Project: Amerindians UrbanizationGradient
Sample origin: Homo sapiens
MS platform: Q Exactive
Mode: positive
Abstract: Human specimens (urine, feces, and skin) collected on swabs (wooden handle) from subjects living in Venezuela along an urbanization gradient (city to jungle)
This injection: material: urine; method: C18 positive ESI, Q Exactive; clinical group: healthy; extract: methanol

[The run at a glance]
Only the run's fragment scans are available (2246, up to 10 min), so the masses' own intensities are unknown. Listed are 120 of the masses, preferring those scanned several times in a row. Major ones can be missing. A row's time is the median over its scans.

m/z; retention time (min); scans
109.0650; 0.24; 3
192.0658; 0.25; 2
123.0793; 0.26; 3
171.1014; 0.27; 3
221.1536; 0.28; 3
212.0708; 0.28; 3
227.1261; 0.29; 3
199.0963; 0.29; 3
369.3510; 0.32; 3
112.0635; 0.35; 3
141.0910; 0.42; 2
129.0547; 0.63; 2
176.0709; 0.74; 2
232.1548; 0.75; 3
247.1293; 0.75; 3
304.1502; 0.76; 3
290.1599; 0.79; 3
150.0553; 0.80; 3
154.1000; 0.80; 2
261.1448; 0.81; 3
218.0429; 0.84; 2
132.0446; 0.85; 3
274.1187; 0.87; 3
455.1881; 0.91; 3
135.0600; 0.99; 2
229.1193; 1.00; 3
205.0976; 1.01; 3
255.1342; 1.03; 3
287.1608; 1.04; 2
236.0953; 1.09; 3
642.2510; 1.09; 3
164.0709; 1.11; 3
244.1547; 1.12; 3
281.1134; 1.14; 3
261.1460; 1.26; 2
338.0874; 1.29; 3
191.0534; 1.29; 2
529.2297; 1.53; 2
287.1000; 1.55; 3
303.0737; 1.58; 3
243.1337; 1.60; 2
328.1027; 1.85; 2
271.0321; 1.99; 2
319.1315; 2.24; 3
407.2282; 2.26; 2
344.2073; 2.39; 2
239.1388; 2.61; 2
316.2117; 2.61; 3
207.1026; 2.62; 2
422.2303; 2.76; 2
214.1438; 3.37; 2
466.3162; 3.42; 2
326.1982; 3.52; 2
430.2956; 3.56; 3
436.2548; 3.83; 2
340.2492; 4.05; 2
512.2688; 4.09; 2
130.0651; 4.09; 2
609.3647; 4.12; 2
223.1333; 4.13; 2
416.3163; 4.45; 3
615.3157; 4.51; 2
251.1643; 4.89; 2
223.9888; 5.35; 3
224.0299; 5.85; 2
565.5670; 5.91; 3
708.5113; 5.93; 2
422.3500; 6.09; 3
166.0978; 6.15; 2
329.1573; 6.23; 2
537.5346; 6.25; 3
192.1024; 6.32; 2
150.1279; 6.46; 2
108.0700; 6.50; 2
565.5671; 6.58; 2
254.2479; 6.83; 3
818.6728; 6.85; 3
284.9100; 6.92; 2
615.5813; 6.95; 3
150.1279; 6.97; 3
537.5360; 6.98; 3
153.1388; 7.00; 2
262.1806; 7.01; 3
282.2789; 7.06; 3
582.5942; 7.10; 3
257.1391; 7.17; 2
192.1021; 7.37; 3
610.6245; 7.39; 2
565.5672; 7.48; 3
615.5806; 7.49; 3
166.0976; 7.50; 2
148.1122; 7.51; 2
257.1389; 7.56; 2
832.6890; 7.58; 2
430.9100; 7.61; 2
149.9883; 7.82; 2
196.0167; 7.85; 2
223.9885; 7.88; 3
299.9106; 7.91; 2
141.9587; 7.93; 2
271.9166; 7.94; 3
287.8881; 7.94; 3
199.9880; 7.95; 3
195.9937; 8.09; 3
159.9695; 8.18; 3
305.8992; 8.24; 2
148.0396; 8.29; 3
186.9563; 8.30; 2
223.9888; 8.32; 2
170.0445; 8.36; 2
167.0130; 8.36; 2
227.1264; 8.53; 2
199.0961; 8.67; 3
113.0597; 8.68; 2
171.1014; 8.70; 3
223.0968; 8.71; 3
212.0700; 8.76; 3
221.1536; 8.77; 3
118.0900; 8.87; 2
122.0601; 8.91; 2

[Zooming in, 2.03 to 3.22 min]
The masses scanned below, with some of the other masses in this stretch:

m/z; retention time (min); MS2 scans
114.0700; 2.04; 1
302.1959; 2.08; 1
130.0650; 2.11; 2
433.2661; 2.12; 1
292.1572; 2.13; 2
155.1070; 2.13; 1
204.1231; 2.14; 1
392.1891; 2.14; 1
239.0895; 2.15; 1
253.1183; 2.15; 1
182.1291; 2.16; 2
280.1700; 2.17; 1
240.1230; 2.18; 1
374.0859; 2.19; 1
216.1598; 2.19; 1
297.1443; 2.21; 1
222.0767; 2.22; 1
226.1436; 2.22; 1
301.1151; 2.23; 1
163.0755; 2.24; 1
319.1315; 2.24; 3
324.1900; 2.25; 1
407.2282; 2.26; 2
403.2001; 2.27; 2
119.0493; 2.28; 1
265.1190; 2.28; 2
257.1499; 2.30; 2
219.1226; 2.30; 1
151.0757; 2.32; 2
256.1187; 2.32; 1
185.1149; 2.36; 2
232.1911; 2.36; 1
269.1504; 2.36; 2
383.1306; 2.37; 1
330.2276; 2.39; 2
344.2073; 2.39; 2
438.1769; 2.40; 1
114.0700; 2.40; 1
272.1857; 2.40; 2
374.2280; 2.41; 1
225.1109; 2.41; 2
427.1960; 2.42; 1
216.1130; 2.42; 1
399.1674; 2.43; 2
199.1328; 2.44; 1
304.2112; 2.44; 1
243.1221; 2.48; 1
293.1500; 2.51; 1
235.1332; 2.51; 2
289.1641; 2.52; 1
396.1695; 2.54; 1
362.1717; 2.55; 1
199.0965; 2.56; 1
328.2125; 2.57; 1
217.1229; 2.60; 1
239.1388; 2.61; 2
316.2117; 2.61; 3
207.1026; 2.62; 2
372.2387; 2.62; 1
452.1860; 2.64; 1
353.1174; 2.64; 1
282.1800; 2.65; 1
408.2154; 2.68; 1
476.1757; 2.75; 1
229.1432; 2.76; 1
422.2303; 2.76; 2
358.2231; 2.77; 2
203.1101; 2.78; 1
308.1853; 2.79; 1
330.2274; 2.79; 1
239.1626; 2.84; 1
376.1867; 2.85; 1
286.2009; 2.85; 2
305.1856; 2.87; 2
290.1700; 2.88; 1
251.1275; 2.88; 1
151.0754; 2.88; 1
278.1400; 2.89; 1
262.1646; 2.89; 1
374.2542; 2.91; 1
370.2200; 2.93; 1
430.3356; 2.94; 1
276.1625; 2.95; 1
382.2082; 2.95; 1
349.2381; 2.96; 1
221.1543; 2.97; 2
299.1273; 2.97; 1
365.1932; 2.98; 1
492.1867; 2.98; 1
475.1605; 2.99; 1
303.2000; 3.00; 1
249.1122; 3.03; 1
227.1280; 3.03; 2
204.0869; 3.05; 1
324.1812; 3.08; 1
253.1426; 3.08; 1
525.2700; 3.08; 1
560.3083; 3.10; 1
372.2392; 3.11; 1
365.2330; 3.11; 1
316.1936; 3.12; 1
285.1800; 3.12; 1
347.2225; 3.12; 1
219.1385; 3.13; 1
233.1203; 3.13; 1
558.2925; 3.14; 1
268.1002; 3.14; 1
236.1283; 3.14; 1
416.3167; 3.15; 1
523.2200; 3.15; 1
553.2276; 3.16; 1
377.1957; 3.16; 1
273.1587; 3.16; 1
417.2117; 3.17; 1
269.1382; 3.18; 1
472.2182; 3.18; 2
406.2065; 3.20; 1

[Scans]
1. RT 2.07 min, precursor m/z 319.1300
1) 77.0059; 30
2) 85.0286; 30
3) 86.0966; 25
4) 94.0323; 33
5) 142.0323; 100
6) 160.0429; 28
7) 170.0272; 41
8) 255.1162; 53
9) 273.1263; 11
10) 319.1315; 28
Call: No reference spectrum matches. Formula: undetermined. Fragments with one fitting formula: 86.0966 C5H12N+, 85.0286 C4H5O2+. Commonly read as 86.0966 (leucine or isoleucine immonium), though other structures fit.

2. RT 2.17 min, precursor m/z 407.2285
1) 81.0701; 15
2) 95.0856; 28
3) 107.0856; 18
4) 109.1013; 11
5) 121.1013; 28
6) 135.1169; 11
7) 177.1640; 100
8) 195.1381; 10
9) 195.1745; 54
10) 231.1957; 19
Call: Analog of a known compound (CC(O)CCC1C(COC2OC(CO)C(O)C(O)C2O)CC(O)CC1(C)C); mass difference +13.9793, +O -H2. (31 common, 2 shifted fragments) Formula C19H34O9, [M+H]+. Suggests CH2 oxidized to a carbonyl. The scaffold is a hypothesis.
Peak assignments: 231.1957 C13H27O3+; 195.1745 C13H23O+; 177.1640 C13H21+; 135.1169 C10H15+; 121.1013 C9H13+; 109.1013 C8H13+; 107.0856 C8H11+; 95.0856 C7H11+; 81.0701 C6H9+

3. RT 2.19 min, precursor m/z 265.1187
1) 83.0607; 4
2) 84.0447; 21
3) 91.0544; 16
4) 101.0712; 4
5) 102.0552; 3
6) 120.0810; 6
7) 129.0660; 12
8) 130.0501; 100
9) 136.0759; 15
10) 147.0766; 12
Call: Neutral formula C13H16N2O4 ([M+H]+); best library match Phenylacetylglutamine, SMILES NC(=O)CCC(NC(=O)Cc1ccccc1)C(=O)O.
Peak assignments: 147.0766 C5H11N2O3+ from *NC(CCC(N)=O)C(=O)O; 136.0759 C8H10NO+ from *NC(=O)Cc1ccccc1; 130.0501 C5H8NO3+ from *C(CCC(N)=O)C(=O)O; 129.0660 C5H9N2O2+; 102.0552 C4H8NO2+; 101.0712 C4H9N2O+; 91.0544 C7H7+ benzyl/tropylium; 84.0447 C4H6NO+; 83.0607 C4H7N2+

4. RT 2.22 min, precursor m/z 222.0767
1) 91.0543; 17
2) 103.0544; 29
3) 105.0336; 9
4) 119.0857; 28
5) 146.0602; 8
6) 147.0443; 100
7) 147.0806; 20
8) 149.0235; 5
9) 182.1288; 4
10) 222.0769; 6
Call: Composition C11H12NO4+; not identified further.
Peak assignments: 222.0769 C11H12NO4+ (precursor); 149.0235 C8H5O3+ (loss of C3H7NO); 147.0806 C10H11O+ (loss of CHNO3); 147.0443 C9H7O2+ (loss of C2H5NO2); 146.0602 C9H8NO+ (loss of C2H4O3); 119.0857 C9H11+; 105.0336 C7H5O+; 103.0544 C8H7+; 91.0543 C7H7+

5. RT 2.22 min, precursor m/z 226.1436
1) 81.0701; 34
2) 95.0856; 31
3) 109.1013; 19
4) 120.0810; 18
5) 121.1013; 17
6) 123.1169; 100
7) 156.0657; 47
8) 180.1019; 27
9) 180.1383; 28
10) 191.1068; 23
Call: Likely formula C12H19NO3 ([M+H]+, ion C12H20NO3+).
Peak assignments: 191.1068 C12H15O2+ (loss of H2O + NH3); 180.1383 C11H18NO+ (loss of CH2O2); 180.1019 C10H14NO2+ (loss of C2H6O); 156.0657 C7H10NO3+ (loss of C5H10); 123.1169 C9H15+; 121.1013 C9H13+; 120.0810 C8H10N+; 109.1013 C8H13+; 95.0856 C7H11+; 81.0701 C6H9+

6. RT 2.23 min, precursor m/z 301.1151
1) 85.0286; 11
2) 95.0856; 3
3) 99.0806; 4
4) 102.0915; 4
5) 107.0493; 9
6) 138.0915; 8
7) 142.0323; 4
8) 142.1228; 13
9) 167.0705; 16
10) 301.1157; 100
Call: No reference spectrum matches. Formula: undetermined. Fragments with one fitting formula: 95.0856 C7H11+, 85.0286 C4H5O2+.

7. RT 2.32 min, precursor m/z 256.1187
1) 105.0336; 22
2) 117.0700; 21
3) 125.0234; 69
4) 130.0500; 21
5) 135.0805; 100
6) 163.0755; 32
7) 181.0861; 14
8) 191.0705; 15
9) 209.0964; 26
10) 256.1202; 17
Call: Ion formula probably C12H18NO5+.
Peak assignments: 256.1202 C12H18NO5+ (precursor); 191.0705 C11H11O3+; 181.0861 C10H13O3+ (loss of C2H5NO2); 163.0755 C10H11O2+ (loss of C2H7NO3); 135.0805 C9H11O+; 130.0500 C5H8NO3+; 125.0234 C6H5O3+; 117.0700 C9H9+; 105.0336 C7H5O+

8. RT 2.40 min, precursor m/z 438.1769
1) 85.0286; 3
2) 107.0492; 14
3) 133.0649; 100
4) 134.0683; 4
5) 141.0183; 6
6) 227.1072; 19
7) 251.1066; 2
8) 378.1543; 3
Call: Likely formula C21H24O9 ([M+NH4]+, ion C21H28NO9+).
Peak assignments: 227.1072 C15H15O2+; 141.0183 C6H5O4+; 133.0649 C9H9O+; 107.0492 C7H7O+

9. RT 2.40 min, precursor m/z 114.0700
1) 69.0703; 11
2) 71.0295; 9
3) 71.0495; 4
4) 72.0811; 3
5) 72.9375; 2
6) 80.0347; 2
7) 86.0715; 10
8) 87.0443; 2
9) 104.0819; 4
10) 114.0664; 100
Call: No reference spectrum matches. Formula: undetermined.

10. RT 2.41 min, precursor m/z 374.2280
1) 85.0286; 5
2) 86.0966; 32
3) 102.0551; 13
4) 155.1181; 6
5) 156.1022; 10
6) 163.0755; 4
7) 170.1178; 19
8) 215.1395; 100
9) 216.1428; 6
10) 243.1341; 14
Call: Likely formula C17H31N3O6 ([M+H]+, ion C17H32N3O6+).
Peak assignments: 243.1341 C11H19N2O4+; 215.1395 C10H19N2O3+; 170.1178 C9H16NO2+; 156.1022 C8H14NO2+; 155.1181 C8H15N2O+; 102.0551 C4H8NO2+; 86.0966 C5H12N+; 85.0286 C4H5O2+

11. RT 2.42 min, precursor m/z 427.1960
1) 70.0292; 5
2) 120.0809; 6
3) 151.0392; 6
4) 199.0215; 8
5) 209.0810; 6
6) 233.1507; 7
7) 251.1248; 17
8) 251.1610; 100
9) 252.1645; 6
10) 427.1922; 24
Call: Likely formula C19H32O9 ([M+Na]+, ion C19H32NaO9+).
Peak assignments: 427.1922 C19H32NaO9+ (precursor); 251.1610 C13H24NaO3+; 251.1248 C12H20NaO4+; 233.1507 C13H22NaO2+; 209.0810 C11H13O4+; 199.0215 C6H8NaO6+; 151.0392 C8H7O3+

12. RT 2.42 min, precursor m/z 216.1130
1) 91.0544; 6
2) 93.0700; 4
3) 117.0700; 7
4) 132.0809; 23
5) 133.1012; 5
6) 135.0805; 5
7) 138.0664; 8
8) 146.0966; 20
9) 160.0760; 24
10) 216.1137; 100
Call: Likely formula C12H13N3O ([M+H]+, ion C12H14N3O+).
Peak assignments: 216.1137 C12H14N3O+ (precursor); 160.0760 C10H10NO+ (loss of C2H4N2); 146.0966 C10H12N+ (loss of C2H2N2O); 138.0664 C6H8N3O+ (loss of C6H6); 135.0805 C9H11O+ (loss of C3H3N3); 133.1012 C10H13+ (loss of C2HN3O); 132.0809 C9H10N+ (loss of C3H4N2O); 117.0700 C9H9+ (loss of C3H5N3O); 93.0700 C7H9+; 91.0544 C7H7+

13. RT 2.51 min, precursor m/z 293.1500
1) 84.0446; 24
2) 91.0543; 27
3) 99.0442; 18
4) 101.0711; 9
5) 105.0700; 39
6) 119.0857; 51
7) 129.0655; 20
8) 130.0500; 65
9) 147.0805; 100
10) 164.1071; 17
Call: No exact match. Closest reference: FA 10:3 amide of glutamine ([M+H]+ 295.1652), shifted by -2.0157 (-H2). 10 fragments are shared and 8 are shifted. So [M+H]+ of C15H20N2O4. The link is tentative.
Peak assignments: 164.1071 C10H14NO+; 147.0805 C10H11O+; 130.0500 C5H8NO3+; 129.0655 C5H9N2O2+; 119.0857 C9H11+; 105.0700 C8H9+; 101.0711 C4H9N2O+; 91.0543 C7H7+; 84.0446 C4H6NO+

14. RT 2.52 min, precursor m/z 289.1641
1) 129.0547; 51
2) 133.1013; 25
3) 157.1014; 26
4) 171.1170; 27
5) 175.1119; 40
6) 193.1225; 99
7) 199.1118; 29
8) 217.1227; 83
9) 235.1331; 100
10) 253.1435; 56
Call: Likely formula C14H24O6 ([M+H]+, ion C14H25O6+).
Peak assignments: 253.1435 C14H21O4+ (loss of 2 H2O); 235.1331 C14H19O3+ (loss of 3 H2O); 217.1227 C14H17O2+; 199.1118 C14H15O+; 193.1225 C12H17O2+; 175.1119 C12H15O+; 171.1170 C13H15+; 157.1014 C12H13+; 133.1013 C10H13+; 129.0547 C6H9O3+

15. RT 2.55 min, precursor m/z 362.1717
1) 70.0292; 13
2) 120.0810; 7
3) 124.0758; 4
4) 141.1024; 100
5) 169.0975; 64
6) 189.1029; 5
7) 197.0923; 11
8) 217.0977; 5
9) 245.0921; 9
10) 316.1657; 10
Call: Likely formula C18H23N3O5 ([M+H]+, ion C18H24N3O5+).
Candidates for C18H23N3O5 [M+H]+, with the chance of each: CC(C)C1N=C(O)C(CC(=O)NC(Cc2ccccc2)C(=O)O)N=C1O (in silico) (0.14); other (0.86)
Peak assignments: 316.1657 C17H22N3O3+ (loss of CH2O2); 245.0921 C13H13N2O3+; 217.0977 C12H13N2O2+; 197.0923 C9H13N2O3+; 189.1029 C11H13N2O+; 169.0975 C8H13N2O2+; 141.1024 C7H13N2O+; 120.0810 C8H10N+; 70.0292 C3H4NO+

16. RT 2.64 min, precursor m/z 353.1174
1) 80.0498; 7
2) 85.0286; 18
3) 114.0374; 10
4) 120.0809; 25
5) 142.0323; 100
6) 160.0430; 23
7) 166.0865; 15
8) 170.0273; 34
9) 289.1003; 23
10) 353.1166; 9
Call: Composition C16H21N2O5S+; not identified further.
Candidates for C16H22N2O6S [M+H-H2O]+, with the chance of each: O=C(O)CCC(O)NC(CS)C(=O)NC(Cc1ccccc1)C(=O)O (in silico) (0.13); other (0.87)
Peak assignments: 353.1166 C16H21N2O5S+ (precursor); 289.1003 C15H17N2O2S+ (loss of CH2O2 + H2O); 170.0273 C7H8NO2S+; 166.0865 C9H12NO2+; 160.0430 C6H10NO2S+; 142.0323 C6H8NOS+; 120.0809 C8H10N+; 114.0374 C5H8NS+; 85.0286 C4H5O2+; 80.0498 C5H6N+

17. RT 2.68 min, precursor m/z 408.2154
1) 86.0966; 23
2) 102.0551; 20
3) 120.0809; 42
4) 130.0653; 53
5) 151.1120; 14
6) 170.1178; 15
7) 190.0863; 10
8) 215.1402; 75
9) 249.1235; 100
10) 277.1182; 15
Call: Likely formula C20H29N3O6 ([M+H]+, ion C20H30N3O6+).
Peak assignments: 277.1182 C14H17N2O4+; 249.1235 C13H17N2O3+; 215.1402 C10H19N2O3+; 190.0863 C11H12NO2+; 170.1178 C9H16NO2+; 151.1120 C10H15O+; 130.0653 C9H8N+; 120.0809 C8H10N+; 102.0551 C4H8NO2+; 86.0966 C5H12N+

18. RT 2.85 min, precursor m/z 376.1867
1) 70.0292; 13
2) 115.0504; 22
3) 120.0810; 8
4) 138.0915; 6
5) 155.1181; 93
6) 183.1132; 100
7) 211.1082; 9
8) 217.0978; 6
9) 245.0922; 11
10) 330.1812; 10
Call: Composition C19H26N3O5+; not identified further.
Peak assignments: 330.1812 C18H24N3O3+ (loss of CH2O2); 245.0922 C13H13N2O3+; 217.0978 C12H13N2O2+; 211.1082 C10H15N2O3+; 183.1132 C9H15N2O2+; 155.1181 C8H15N2O+; 138.0915 C8H12NO+; 120.0810 C8H10N+; 115.0504 C4H7N2O2+; 70.0292 C3H4NO+

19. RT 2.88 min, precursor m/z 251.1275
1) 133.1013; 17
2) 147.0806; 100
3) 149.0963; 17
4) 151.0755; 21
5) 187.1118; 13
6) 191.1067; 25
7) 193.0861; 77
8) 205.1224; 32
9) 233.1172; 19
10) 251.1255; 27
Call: Level 3: related to the [M+H-2H2O]+ ion of Dihydroartemisinin, CC1CCC2C(C)C(O)OC3OC4(C)CCC1C32OO4, with +O -CH2 (+1.9793 Da). (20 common, 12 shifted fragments) Ion formula C14H19O4+. The link is tentative.
Peak assignments: 251.1255 C14H19O4+ (precursor); 233.1172 C14H17O3+ (loss of H2O); 205.1224 C13H17O2+ (loss of CH2O2); 193.0861 C11H13O3+ (loss of C3H6O); 191.1067 C12H15O2+ (loss of C2H4O2); 187.1118 C13H15O+ (loss of CH2O2 + H2O); 151.0755 C9H11O2+; 149.0963 C10H13O+; 147.0806 C10H11O+; 133.1013 C10H13+

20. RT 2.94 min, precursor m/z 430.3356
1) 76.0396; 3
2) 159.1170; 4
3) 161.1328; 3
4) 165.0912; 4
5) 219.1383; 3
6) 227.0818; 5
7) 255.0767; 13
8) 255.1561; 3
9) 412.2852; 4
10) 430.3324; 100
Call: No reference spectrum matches. Formula: undetermined. Fragments with one fitting formula: 161.1328 C12H17+, 159.1170 C12H15+, 76.0396 C2H6NO2+.

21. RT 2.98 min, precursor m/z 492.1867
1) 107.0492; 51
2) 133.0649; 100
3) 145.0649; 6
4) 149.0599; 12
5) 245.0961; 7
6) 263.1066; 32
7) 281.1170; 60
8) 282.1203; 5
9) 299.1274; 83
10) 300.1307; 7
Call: [M+NH4]+ of C24H26O10; a weak lead is Enterolactone 3''-glucuronide, O=C1OCC(Cc2cccc(OC3OC(C(=O)O)C(O)C(O)C3O)c2)C1Cc1cccc(O)c1 or something close to it.
Candidates for C24H26O10 [M+NH4]+, with the chance of each: Enterolactone 3''-glucuronide, O=C1OCC(Cc2cccc(OC3OC(C(=O)O)C(O)C(O)C3O)c2)C1Cc1cccc(O)c1 (0.26); Enterolactone 3'-glucuronide, O=C1OCC(Cc2cccc(O)c2)C1Cc1cccc(OC2OC(C(=O)O)C(O)C(O)C2O)c1 (0.24); other (0.50)
Peak assignments: 299.1274 C18H19O4+; 281.1170 C18H17O3+; 263.1066 C18H15O2+; 245.0961 C18H13O+; 149.0599 C9H9O2+; 145.0649 C10H9O+; 133.0649 C9H9O+; 107.0492 C7H7O+

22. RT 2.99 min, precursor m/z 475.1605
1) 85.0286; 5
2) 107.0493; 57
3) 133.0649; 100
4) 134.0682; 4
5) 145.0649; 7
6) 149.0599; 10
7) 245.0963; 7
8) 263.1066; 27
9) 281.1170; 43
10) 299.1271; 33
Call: Elutes with scan 21, and the two masses fit one molecule, C24H26O10, as [M+NH4]+ there and [M+H]+ here. The ion is then C24H27O10+.
Candidates for C24H26O10 [M+H]+, with the chance of each: Enterolactone 3''-glucuronide, O=C1OCC(Cc2cccc(OC3OC(C(=O)O)C(O)C(O)C3O)c2)C1Cc1cccc(O)c1 (0.36); Enterolactone 3'-glucuronide, O=C1OCC(Cc2cccc(O)c2)C1Cc1cccc(OC2OC(C(=O)O)C(O)C(O)C2O)c1 (0.32); other (0.32)
Peak assignments: 299.1271 C18H19O4+; 281.1170 C18H17O3+; 263.1066 C18H15O2+; 245.0963 C18H13O+; 149.0599 C9H9O2+; 145.0649 C10H9O+; 133.0649 C9H9O+; 107.0493 C7H7O+; 85.0286 C4H5O2+

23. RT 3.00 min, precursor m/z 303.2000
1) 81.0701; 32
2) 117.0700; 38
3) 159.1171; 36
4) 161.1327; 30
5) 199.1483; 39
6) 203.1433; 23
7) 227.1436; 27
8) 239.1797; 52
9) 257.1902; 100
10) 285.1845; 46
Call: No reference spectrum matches. Formula: undetermined. Fragments with one fitting formula: 81.0701 C6H9+.

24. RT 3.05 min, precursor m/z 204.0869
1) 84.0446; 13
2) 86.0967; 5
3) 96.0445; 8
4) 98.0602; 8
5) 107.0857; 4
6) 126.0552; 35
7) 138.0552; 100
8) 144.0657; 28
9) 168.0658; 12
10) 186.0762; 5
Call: Composition C8H14NO5+; not identified further.
Peak assignments: 186.0762 C8H12NO4+ (loss of H2O); 168.0658 C8H10NO3+ (loss of 2 H2O); 144.0657 C6H10NO3+ (loss of C2H4O2); 138.0552 C7H8NO2+; 126.0552 C6H8NO2+ (loss of C2H6O3); 98.0602 C5H8NO+; 96.0445 C5H6NO+; 86.0967 C5H12N+; 84.0446 C4H6NO+

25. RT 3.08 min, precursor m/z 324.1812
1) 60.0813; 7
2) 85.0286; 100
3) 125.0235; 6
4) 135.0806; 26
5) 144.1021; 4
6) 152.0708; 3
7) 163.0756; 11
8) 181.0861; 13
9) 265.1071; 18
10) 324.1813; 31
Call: Composition C17H26NO5+; not identified further.
Peak assignments: 324.1813 C17H26NO5+ (precursor); 265.1071 C14H17O5+ (loss of C3H9N); 181.0861 C10H13O3+; 163.0756 C10H11O2+; 135.0806 C9H11O+; 125.0235 C6H5O3+; 85.0286 C4H5O2+; 60.0813 C3H10N+

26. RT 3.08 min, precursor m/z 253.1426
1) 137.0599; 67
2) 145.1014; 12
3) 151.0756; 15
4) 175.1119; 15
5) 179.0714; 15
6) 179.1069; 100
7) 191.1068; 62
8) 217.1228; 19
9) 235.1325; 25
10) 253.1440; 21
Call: Likely formula C14H20O4 ([M+H]+, ion C14H21O4+).
Peak assignments: 253.1440 C14H21O4+ (precursor); 235.1325 C14H19O3+ (loss of H2O); 217.1228 C14H17O2+ (loss of 2 H2O); 191.1068 C12H15O2+ (loss of C2H6O2); 179.1069 C11H15O2+ (loss of C3H6O2); 179.0714 C10H11O3+ (loss of C4H10O); 175.1119 C12H15O+ (loss of C2H6O3); 151.0756 C9H11O2+; 145.1014 C11H13+; 137.0599 C8H9O2+

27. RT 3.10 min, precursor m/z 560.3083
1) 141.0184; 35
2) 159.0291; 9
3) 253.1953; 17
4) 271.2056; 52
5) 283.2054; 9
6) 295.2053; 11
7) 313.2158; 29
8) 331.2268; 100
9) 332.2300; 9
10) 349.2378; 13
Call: Likely formula C27H42O11 ([M+NH4]+, ion C27H46NO11+).
Candidates for C27H42O11 [M+NH4]+, with the chance of each: Cortolone-3-glucuronide, CC12CC(OC3OC(C(=O)O)C(O)C(O)C3O)CCC1CCC1C2C(=O)CC2(C)C1CCC2(O)C(O)CO (0.44); CC12CCC(OC3OC(C(=O)O)C(O)C(O)C3O)CC1CCC1C2C(=O)CC2(C)C1CCC2(O)C(O)CO (0.18); other (0.38)
Peak assignments: 349.2378 C21H33O4+; 331.2268 C21H31O3+; 295.2053 C21H27O+; 283.2054 C20H27O+; 271.2056 C19H27O+; 253.1953 C19H25+; 159.0291 C6H7O5+; 141.0184 C6H5O4+

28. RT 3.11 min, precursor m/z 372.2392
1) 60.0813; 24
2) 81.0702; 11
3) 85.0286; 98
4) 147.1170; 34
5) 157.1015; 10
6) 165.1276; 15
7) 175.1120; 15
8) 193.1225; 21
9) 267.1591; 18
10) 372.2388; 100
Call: Fragments are those of a acylcarnitine. Mass fits CAR 12:2;O2, C19H33NO6, as [M+H]+.
Peak assignments: 372.2388 C19H34NO6+ (precursor); 267.1591 C15H23O4+; 193.1225 C12H17O2+; 175.1120 C12H15O+; 165.1276 C11H17O+; 157.1015 C12H13+; 147.1170 C11H15+; 85.0286 C4H5O2+; 81.0702 C6H9+; 60.0813 C3H10N+

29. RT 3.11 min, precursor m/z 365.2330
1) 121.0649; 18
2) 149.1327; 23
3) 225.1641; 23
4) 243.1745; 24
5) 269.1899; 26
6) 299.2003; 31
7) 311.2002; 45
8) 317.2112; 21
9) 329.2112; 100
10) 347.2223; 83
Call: [M+H]+ of C21H32O5; a weak lead is Tetrahydrocortisone, CC12CCC(O)CC1CCC1C2C(=O)CC2(C)C1CCC2(O)C(=O)CO or something close to it. Likely class: Steroids and steroid derivatives.
Candidates for C21H32O5 [M+H]+, with the chance of each: Tetrahydrocortisone, CC12CCC(O)CC1CCC1C2C(=O)CC2(C)C1CCC2(O)C(=O)CO (0.44); 18-Hydroxy-11-dehydrotetrahydrocorticosterone, CC12CCC(O)CC1CCC1C2C(=O)CC2(CO)C(C(=O)CO)CCC12 (0.09); CC12C=CC(=O)CC1CCC1C2CCC2(C)C1C(O)CC2(O)C(O)CO (0.04); CC12C(=CC(=O)CC1O)CCC1C2CCC2(C)C1CCC2(O)C(O)CO (0.04); other (0.39)
Peak assignments: 347.2223 C21H31O4+ (loss of H2O); 329.2112 C21H29O3+ (loss of 2 H2O); 317.2112 C20H29O3+ (loss of CH4O2); 311.2002 C21H27O2+ (loss of 3 H2O); 299.2003 C20H27O2+; 269.1899 C19H25O+; 243.1745 C17H23O+; 149.1327 C11H17+; 121.0649 C8H9O+

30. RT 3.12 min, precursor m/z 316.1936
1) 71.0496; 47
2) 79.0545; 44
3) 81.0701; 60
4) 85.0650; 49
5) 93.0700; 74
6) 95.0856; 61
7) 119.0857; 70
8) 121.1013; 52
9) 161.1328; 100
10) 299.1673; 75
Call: Ion formula probably C16H30NO3S+.
Peak assignments: 299.1673 C16H27O3S+ (loss of NH3); 161.1328 C12H17+; 121.1013 C9H13+; 119.0857 C9H11+; 95.0856 C7H11+; 93.0700 C7H9+; 85.0650 C5H9O+; 81.0701 C6H9+; 79.0545 C6H7+; 71.0496 C4H7O+

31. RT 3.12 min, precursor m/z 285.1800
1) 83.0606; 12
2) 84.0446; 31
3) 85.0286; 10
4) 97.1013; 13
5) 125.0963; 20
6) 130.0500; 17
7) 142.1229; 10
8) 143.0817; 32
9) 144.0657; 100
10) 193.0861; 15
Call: Likely formula C14H24N2O4 ([M+H]+, ion C14H25N2O4+). Likely class: Carboxylic acids and derivatives.
Candidates, with the chance of each: CCCCCC=CC(=O)NC(CCC(N)=O)C(=O)OC as [M+H]+ (in silico) (0.15); CCCCCC(O)CC(=O)NC(CCC(N)=O)C(=O)OC as [M+H-H2O]+ (in silico) (0.05); other (0.80)
Peak assignments: 193.0861 C11H13O3+; 144.0657 C6H10NO3+; 143.0817 C6H11N2O2+; 142.1229 C8H16NO+; 130.0500 C5H8NO3+; 125.0963 C8H13O+; 97.1013 C7H13+; 85.0286 C4H5O2+; 84.0446 C4H6NO+; 83.0606 C4H7N2+

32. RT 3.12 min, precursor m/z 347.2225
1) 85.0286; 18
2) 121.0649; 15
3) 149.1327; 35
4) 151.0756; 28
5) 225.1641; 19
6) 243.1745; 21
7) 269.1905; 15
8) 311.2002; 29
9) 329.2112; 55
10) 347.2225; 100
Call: Elutes with scan 29, and the two masses fit one molecule, C21H32O5, as [M+H]+ there and [M+H-H2O]+ here. The ion is then C21H31O4+.
Peak assignments: 347.2225 C21H31O4+ (precursor); 329.2112 C21H29O3+ (loss of H2O); 311.2002 C21H27O2+ (loss of 2 H2O); 269.1905 C19H25O+ (loss of C2H6O3); 243.1745 C17H23O+; 225.1641 C17H21+; 151.0756 C9H11O2+; 149.1327 C11H17+; 121.0649 C8H9O+; 85.0286 C4H5O2+

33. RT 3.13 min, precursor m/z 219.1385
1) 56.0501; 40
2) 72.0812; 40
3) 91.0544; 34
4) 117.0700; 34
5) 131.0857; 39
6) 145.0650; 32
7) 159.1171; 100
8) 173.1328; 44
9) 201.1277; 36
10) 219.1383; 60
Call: Composition C14H19O2+; not identified further.
Peak assignments: 219.1383 C14H19O2+ (precursor); 201.1277 C14H17O+ (loss of H2O); 173.1328 C13H17+ (loss of CH2O2); 159.1171 C12H15+ (loss of C2H4O2); 145.0650 C10H9O+ (loss of C4H10O); 131.0857 C10H11+ (loss of C4H8O2); 117.0700 C9H9+; 91.0544 C7H7+

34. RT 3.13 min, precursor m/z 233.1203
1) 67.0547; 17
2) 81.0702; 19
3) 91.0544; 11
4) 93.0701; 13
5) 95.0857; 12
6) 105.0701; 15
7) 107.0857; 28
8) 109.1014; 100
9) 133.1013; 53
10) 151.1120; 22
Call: Ion formula probably C11H21O3S+. This spectrum alone may not be enough to confirm it.
Peak assignments: 151.1120 C10H15O+; 133.1013 C10H13+; 109.1014 C8H13+; 107.0857 C8H11+; 105.0701 C8H9+; 95.0857 C7H11+; 93.0701 C7H9+; 91.0544 C7H7+; 81.0702 C6H9+; 67.0547 C5H7+

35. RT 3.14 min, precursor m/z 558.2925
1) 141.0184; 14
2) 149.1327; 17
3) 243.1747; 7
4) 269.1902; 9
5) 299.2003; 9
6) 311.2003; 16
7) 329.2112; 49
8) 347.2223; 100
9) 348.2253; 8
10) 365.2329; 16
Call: Likely formula C27H40O11 ([M+NH4]+, ion C27H44NO11+). Likely class: Steroids and steroid derivatives.
Candidates for C27H40O11 [M+NH4]+, with the chance of each: CC12CCC(OC3OC(C(=O)O)C(O)C(O)C3O)CC1CCC1C2C(=O)CC2(C)C1CCC2(O)C(=O)CO (0.18); CC12CCC(O)CC1CCC1C2C(=O)CC2(C)C1CCC2(O)C(=O)COC1OC(C(=O)O)C(O)C(O)C1O (0.18); Tetrahydroaldosterone-3-glucuronide, CC12CCC(OC3OC(C(=O)O)C(O)C(O)C3O)CC1CCC1C2C2CC3(C(O)O2)C(C(=O)CO)CCC13 (0.03); other (0.61)
Peak assignments: 365.2329 C21H33O5+; 347.2223 C21H31O4+; 329.2112 C21H29O3+; 299.2003 C20H27O2+; 269.1902 C19H25O+; 243.1747 C17H23O+; 149.1327 C11H17+; 141.0184 C6H5O4+

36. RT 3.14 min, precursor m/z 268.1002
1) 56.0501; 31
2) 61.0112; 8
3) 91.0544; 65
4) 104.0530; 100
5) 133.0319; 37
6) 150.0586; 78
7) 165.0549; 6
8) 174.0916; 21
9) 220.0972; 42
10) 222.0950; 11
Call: Level 2: C13H17NO3S | [M+H]+ | CSCCC(NC(=O)Cc1ccccc1)C(=O)O.
Peak assignments: 222.0950 C12H16NOS+ (loss of CH2O2); 220.0972 C12H14NO3+ (loss of CH4S); 174.0916 C11H12NO+ (loss of C2H6O2S); 150.0586 C5H12NO2S+ from *NC(CCSC)C(=O)O; 133.0319 C5H9O2S+ from *C(CCSC)C(=O)O; 104.0530 C4H10NS+; 91.0544 C7H7+ benzyl/tropylium; 61.0112 C2H5S+; 56.0501 C3H6N+

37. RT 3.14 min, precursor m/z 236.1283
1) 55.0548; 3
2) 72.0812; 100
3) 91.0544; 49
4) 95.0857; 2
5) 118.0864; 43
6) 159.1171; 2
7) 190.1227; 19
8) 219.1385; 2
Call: [M+H]+ of C13H17NO3; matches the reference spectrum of OC(=O)C(NC(=O)Cc1ccccc1)C(C)C.
Peak assignments: 190.1227 C12H16NO+ (loss of CH2O2); 118.0864 C5H12NO2+ from *NC(C(=O)O)C(C)C; 91.0544 C7H7+ benzyl/tropylium; 72.0812 C4H10N+ valine immonium; 55.0548 C4H7+

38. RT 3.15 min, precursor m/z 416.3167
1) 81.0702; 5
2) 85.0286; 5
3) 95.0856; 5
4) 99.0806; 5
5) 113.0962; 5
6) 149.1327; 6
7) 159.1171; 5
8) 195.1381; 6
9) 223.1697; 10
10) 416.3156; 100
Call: Composition C26H42NO3+; not identified further.
Peak assignments: 416.3156 C26H42NO3+ (precursor); 223.1697 C14H23O2+; 195.1381 C12H19O2+; 159.1171 C12H15+; 149.1327 C11H17+; 113.0962 C7H13O+; 99.0806 C6H11O+; 95.0856 C7H11+; 85.0286 C4H5O2+; 81.0702 C6H9+

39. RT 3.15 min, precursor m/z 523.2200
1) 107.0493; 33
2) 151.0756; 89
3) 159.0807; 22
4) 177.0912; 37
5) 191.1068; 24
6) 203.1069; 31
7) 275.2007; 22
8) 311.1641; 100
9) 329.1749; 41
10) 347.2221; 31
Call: Ion formula probably C26H35O11+. This spectrum alone may not be enough to confirm it.
Peak assignments: 347.2221 C21H31O4+; 329.1749 C20H25O4+; 311.1641 C20H23O3+; 275.2007 C18H27O2+; 203.1069 C13H15O2+; 191.1068 C12H15O2+; 177.0912 C11H13O2+; 159.0807 C11H11O+; 151.0756 C9H11O2+; 107.0493 C7H7O+

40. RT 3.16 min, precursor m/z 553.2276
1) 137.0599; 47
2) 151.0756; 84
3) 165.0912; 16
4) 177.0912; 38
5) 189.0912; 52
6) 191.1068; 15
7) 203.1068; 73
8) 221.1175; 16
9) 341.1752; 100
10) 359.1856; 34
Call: Likely formula C27H36O12 ([M+H]+, ion C27H37O12+).
Peak assignments: 359.1856 C21H27O5+; 341.1752 C21H25O4+; 221.1175 C13H17O3+; 203.1068 C13H15O2+; 191.1068 C12H15O2+; 189.0912 C12H13O2+; 177.0912 C11H13O2+; 165.0912 C10H13O2+; 151.0756 C9H11O2+; 137.0599 C8H9O2+

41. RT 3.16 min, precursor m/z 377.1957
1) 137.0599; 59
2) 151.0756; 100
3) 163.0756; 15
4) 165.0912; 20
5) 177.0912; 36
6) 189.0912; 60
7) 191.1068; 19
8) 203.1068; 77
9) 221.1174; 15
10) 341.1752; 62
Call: Composition C21H29O6+; not identified further.
Peak assignments: 341.1752 C21H25O4+ (loss of 2 H2O); 221.1174 C13H17O3+; 203.1068 C13H15O2+; 191.1068 C12H15O2+; 189.0912 C12H13O2+; 177.0912 C11H13O2+; 165.0912 C10H13O2+; 163.0756 C10H11O2+; 151.0756 C9H11O2+; 137.0599 C8H9O2+

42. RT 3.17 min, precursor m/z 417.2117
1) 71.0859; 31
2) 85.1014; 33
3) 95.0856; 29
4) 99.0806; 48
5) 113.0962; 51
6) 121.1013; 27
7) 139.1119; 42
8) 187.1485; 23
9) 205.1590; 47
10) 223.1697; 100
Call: Likely formula C20H32O9 ([M+H]+, ion C20H33O9+).
Peak assignments: 223.1697 C14H23O2+; 205.1590 C14H21O+; 187.1485 C14H19+; 139.1119 C9H15O+; 121.1013 C9H13+; 113.0962 C7H13O+; 99.0806 C6H11O+; 95.0856 C7H11+; 85.1014 C6H13+; 71.0859 C5H11+

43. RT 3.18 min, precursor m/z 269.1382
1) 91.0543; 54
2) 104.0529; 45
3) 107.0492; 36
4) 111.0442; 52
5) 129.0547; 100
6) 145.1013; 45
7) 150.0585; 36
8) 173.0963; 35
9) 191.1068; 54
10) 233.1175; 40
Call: Likely formula C14H20O5 ([M+H]+, ion C14H21O5+).
Peak assignments: 233.1175 C14H17O3+ (loss of 2 H2O); 191.1068 C12H15O2+ (loss of C2H6O3); 173.0963 C12H13O+; 145.1013 C11H13+; 129.0547 C6H9O3+; 111.0442 C6H7O2+; 107.0492 C7H7O+; 91.0543 C7H7+

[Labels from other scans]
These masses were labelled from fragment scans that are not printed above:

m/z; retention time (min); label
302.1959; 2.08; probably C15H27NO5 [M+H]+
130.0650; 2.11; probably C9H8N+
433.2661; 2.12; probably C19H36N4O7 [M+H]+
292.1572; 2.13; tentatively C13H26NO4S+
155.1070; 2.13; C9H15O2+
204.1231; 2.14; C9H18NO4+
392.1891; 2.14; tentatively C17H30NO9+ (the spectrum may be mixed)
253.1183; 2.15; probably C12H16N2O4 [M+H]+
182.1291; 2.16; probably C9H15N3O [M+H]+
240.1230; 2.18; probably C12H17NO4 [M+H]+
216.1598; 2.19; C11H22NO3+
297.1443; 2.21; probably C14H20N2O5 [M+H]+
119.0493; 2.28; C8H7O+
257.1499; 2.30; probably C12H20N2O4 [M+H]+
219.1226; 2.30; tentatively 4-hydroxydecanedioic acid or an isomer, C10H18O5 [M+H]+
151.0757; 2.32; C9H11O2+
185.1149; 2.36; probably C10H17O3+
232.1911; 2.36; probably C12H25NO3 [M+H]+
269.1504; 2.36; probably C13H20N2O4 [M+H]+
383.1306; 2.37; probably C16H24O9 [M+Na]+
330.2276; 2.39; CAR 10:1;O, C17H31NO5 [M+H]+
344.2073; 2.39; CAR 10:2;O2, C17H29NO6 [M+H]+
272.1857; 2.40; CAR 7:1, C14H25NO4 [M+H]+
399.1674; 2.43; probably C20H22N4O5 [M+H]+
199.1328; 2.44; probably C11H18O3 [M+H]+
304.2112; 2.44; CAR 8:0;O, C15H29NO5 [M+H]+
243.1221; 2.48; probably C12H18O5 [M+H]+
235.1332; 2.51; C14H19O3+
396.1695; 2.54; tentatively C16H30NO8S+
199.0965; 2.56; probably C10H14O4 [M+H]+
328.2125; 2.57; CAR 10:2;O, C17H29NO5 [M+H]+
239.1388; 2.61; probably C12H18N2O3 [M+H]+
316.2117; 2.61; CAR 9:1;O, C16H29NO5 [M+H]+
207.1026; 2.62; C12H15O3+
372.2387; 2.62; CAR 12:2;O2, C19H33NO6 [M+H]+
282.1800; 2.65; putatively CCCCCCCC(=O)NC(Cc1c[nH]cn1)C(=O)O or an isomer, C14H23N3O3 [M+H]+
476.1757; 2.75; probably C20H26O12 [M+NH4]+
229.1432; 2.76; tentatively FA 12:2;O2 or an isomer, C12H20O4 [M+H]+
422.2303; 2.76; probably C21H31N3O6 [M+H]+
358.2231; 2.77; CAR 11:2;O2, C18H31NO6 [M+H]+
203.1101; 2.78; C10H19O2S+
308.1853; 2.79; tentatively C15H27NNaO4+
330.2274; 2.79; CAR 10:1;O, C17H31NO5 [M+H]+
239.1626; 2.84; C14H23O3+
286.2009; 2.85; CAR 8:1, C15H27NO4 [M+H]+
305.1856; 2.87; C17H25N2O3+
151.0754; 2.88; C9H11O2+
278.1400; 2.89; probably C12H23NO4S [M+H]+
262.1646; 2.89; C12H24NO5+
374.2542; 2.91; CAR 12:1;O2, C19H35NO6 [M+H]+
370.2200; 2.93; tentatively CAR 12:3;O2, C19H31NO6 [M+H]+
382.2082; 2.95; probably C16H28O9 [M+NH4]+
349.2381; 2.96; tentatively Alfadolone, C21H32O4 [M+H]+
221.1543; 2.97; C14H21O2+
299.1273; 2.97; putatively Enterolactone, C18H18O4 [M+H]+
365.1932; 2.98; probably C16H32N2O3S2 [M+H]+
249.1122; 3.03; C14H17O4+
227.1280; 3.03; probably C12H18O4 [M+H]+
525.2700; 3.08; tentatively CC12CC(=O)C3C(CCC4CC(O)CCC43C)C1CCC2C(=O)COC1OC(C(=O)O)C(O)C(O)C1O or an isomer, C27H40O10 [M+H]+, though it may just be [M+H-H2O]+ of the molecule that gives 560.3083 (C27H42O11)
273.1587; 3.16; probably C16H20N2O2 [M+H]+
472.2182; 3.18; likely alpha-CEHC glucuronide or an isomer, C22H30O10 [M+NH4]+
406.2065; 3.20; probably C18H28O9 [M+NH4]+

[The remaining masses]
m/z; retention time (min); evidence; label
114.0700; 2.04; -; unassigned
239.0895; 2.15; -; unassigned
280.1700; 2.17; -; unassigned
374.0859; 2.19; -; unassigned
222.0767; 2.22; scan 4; C11H12NO4+
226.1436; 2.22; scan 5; probably C12H19NO3 [M+H]+
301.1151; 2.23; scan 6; unassigned
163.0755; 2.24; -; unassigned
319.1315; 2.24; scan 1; unassigned
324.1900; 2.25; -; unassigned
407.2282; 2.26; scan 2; probably C19H34O9 [M+H]+
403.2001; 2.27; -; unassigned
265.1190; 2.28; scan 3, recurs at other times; putatively Phenylacetylglutamine, C13H16N2O4 [M+H]+ (perhaps background, or a peak's tail)
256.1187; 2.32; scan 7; tentatively C12H18NO5+
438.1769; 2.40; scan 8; probably C21H24O9 [M+NH4]+
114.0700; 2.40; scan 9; unassigned
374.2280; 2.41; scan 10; probably C17H31N3O6 [M+H]+
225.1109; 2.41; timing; probably [M+H-H2O]+ of the molecule that gives 243.1221 (C12H18O5)
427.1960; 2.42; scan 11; probably C19H32O9 [M+Na]+
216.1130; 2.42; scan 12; probably C12H13N3O [M+H]+
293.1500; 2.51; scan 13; probably C15H20N2O4 [M+H]+
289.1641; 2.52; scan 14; probably C14H24O6 [M+H]+
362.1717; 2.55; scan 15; probably C18H23N3O5 [M+H]+
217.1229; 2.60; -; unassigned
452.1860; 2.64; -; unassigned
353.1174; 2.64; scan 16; C16H21N2O5S+
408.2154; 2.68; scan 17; probably C20H29N3O6 [M+H]+
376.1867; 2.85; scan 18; C19H26N3O5+
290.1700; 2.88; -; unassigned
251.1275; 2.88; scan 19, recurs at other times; C14H19O4+ (perhaps background, or a peak's tail)
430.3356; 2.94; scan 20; unassigned
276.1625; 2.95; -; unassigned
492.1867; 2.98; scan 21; tentatively Enterolactone 3''-glucuronide or an isomer, C24H26O10 [M+NH4]+
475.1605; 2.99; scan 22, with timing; probably [M+H]+ of the molecule that gives 492.1867 (tentatively Enterolactone 3''-glucuronide or an isomer)
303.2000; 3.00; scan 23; unassigned
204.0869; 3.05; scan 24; C8H14NO5+
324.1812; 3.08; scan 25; C17H26NO5+
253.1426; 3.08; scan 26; probably C14H20O4 [M+H]+
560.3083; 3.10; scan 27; probably C27H42O11 [M+NH4]+
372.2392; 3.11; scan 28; CAR 12:2;O2, C19H33NO6 [M+H]+
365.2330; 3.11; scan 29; tentatively Tetrahydrocortisone or an isomer, C21H32O5 [M+H]+
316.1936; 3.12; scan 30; tentatively C16H30NO3S+
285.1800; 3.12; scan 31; probably C14H24N2O4 [M+H]+
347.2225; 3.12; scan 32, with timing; probably [M+H-H2O]+ of the molecule that gives 365.2330 (tentatively Tetrahydrocortisone or an isomer)
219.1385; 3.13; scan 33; C14H19O2+
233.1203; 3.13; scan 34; tentatively C11H21O3S+
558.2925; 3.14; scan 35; probably C27H40O11 [M+NH4]+
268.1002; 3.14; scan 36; putatively CSCCC(NC(=O)Cc1ccccc1)C(=O)O, C13H17NO3S [M+H]+
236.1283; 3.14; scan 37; putatively CC(C)C(NC(=O)Cc1ccccc1)C(=O)O, C13H17NO3 [M+H]+
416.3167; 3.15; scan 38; C26H42NO3+
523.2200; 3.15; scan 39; tentatively C26H35O11+
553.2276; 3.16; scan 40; probably C27H36O12 [M+H]+
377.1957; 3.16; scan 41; C21H29O6+
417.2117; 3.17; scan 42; probably C20H32O9 [M+H]+
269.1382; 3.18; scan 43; probably C14H20O5 [M+H]+

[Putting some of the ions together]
- At 2.48 min, 2 masses probably come from one molecule, C12H18O5: 243.1221 [M+H]+ and 225.1109 [M+H-H2O]+.
- At 2.98 min, 2 masses probably come from one molecule, tentatively Enterolactone 3''-glucuronide or an isomer (C24H26O10): 492.1867 [M+NH4]+ and 475.1605 [M+H]+.
- At 3.11 min, 2 masses probably come from one molecule, tentatively Tetrahydrocortisone or an isomer (C21H32O5): 365.2330 [M+H]+ and 347.2225 [M+H-H2O]+.